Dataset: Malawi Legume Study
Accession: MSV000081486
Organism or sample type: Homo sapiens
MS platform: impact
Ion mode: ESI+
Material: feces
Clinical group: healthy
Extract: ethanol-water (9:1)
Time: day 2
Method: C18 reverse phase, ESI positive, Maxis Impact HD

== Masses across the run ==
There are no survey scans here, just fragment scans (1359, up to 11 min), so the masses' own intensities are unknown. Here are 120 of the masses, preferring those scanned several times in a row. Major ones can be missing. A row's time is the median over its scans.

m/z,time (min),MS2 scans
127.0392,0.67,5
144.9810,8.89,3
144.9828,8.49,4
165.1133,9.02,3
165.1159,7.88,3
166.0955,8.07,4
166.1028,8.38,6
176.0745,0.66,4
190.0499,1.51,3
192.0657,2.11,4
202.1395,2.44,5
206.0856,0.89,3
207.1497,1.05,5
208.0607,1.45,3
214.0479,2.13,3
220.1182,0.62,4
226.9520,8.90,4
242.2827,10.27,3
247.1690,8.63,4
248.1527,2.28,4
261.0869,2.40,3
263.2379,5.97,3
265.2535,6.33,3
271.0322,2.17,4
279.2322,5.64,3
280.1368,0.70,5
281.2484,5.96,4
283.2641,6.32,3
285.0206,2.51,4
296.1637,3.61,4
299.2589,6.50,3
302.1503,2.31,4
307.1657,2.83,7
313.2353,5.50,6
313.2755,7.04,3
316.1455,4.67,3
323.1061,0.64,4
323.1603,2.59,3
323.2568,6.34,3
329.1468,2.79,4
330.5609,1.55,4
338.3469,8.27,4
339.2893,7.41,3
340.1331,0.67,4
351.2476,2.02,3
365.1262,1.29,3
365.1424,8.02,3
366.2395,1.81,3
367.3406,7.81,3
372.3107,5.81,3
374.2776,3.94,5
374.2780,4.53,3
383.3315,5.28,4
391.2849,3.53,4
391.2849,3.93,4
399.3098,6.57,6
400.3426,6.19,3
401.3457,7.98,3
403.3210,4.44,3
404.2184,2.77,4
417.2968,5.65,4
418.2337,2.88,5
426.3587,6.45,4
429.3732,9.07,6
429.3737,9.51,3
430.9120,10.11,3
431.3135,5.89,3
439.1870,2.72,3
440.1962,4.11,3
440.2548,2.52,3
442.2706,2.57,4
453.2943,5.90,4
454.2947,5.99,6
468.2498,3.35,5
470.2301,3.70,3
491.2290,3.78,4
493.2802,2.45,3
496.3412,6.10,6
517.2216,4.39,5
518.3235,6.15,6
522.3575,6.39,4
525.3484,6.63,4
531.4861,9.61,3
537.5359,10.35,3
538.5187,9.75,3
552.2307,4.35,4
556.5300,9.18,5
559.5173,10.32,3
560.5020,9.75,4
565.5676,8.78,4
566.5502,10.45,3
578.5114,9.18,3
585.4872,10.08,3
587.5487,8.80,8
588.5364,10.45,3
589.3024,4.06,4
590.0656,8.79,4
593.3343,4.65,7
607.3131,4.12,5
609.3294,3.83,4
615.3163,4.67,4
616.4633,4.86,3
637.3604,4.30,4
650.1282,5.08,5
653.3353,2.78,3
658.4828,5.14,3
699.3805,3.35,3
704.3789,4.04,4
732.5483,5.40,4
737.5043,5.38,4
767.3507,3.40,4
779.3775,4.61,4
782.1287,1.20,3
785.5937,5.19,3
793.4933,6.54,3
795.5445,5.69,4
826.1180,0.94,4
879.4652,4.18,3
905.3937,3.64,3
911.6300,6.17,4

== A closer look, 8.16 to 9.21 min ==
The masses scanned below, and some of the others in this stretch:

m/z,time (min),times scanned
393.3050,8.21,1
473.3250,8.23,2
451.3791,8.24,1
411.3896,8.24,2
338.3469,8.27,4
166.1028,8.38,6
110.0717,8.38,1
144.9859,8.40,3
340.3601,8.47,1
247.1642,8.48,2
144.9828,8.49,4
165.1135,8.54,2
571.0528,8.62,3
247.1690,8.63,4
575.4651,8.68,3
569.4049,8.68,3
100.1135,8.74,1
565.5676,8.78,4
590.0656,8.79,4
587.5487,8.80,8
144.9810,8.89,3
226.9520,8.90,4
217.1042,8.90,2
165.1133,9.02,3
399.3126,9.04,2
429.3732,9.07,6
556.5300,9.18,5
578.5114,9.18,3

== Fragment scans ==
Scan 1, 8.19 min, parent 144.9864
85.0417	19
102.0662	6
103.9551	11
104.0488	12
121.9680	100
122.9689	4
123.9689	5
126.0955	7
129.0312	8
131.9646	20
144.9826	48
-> Reads as inorganic or metal-containing ion. (p = 0.80)

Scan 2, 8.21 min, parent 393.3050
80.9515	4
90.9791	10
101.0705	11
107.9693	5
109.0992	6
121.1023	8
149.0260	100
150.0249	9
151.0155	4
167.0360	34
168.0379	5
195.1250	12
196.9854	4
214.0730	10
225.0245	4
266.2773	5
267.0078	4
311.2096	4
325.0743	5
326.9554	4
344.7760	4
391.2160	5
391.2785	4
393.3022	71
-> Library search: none. Formula: undetermined. Low-mass fragments fit 121.1023 C9H13+, 101.0705 C4H9N2O+.

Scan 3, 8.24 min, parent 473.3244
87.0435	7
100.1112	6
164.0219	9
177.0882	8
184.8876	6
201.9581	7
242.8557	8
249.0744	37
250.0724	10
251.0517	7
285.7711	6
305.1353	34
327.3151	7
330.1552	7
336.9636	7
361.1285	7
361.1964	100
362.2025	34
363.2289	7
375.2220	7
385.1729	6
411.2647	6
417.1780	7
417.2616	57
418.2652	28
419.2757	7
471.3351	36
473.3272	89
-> Best ion formula, uncertain: C29H45O5+. Much of the strong signal is not assigned to this ion.

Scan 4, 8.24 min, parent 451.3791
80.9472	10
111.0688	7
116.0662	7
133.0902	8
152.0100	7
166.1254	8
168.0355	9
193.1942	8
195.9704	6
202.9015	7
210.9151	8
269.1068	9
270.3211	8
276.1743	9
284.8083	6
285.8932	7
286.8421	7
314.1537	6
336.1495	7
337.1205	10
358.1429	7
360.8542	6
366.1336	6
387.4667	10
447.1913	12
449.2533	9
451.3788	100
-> Best ion formula, uncertain: C26H52NaO4+. This ion alone may not settle the call.

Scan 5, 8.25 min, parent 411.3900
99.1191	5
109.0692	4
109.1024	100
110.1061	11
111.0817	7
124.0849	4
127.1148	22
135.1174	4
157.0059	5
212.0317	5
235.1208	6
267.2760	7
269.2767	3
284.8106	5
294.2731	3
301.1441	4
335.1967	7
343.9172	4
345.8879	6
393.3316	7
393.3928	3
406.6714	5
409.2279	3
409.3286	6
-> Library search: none. Formula: undetermined. Low-mass fragments fit 111.0817 C7H11O+, 109.1024 C8H13+.

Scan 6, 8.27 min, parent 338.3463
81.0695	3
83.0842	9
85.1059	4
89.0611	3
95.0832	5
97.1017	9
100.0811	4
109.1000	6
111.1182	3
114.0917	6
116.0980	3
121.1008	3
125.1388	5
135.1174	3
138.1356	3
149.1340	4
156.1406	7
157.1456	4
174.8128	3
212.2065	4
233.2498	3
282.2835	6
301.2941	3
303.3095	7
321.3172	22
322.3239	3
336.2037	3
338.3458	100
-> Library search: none. Formula: undetermined. Precursor loses H2O + NH3 to 303.3095, C4H8 to 282.2835. Low-mass fragments fit 135.1174 C10H15+, 97.1017 C7H13+, 81.0695 C6H9+.

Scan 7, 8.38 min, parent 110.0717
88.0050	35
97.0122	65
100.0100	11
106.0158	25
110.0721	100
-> C5H8N3+; most likely C5H7N3 as [M+H]+. No structure assigned.

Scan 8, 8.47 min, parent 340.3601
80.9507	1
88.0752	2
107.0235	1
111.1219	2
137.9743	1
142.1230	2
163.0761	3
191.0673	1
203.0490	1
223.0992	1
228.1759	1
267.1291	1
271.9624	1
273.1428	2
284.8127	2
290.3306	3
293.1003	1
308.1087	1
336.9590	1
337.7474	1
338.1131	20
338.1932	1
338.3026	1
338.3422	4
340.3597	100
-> Best ion formula, uncertain: C22H46NO+. A better scan would help confirm this.

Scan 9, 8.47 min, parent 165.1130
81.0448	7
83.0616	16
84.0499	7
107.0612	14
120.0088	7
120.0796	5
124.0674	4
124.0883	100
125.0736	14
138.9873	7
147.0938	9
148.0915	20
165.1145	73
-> Best ion formula, uncertain: C8H13N4+. A better scan would help confirm this.

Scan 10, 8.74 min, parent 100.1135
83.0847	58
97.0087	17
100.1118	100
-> Ion formula C6H14N+; adduct and structure open. (p = 0.92).
Fragment ions: m/z 83.0847 C6H11+ (loss of NH3); m/z 100.1118 precursor

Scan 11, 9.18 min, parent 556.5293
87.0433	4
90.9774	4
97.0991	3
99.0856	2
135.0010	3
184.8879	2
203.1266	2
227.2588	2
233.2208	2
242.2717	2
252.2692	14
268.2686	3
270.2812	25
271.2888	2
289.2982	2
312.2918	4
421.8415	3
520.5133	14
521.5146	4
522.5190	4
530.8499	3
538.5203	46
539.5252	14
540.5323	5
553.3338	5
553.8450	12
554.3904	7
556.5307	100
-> C34H70NO4+; most likely C34H69NO4 as [M+H]+. No structure assigned. (p = 0.93).
Fragment ions: m/z 87.0433 C4H7O2+; m/z 203.1266 C10H19O4+; m/z 252.2692 C17H34N+; m/z 270.2812 C17H36NO+; m/z 312.2918 C19H38NO2+; m/z 520.5133 C34H66NO2+ (loss of 2 H2O); m/z 538.5203 C34H68NO3+ (loss of H2O); m/z 556.5307 precursor

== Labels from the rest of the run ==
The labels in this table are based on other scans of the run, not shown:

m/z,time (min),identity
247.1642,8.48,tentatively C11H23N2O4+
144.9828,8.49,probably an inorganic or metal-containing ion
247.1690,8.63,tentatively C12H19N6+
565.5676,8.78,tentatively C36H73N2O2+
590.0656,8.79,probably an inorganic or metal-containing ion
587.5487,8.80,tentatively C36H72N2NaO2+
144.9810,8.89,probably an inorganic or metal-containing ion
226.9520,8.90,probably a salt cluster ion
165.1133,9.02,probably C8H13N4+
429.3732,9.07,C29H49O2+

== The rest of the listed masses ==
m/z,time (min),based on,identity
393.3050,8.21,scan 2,unassigned
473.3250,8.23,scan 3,tentatively C29H45O5+ (the spectrum may be mixed)
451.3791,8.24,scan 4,tentatively C26H52NaO4+
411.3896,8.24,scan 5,unassigned
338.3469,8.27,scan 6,unassigned
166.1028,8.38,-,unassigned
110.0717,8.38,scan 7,probably C5H7N3 [M+H]+
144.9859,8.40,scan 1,probably an inorganic or metal-containing ion
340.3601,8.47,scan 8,tentatively C22H46NO+
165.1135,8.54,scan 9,tentatively C8H13N4+
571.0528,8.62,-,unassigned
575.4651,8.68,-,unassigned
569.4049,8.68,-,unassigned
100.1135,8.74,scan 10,C6H14N+
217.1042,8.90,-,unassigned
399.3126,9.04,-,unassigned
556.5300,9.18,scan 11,probably C34H69NO4 [M+H]+
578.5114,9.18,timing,probably [M+Na]+ of the molecule that gives 556.5300 (C34H69NO4)

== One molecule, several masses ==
- At 9.18 min, 2 masses probably come from one molecule, C34H69NO4: 556.5300 [M+H]+ and 578.5114 [M+Na]+.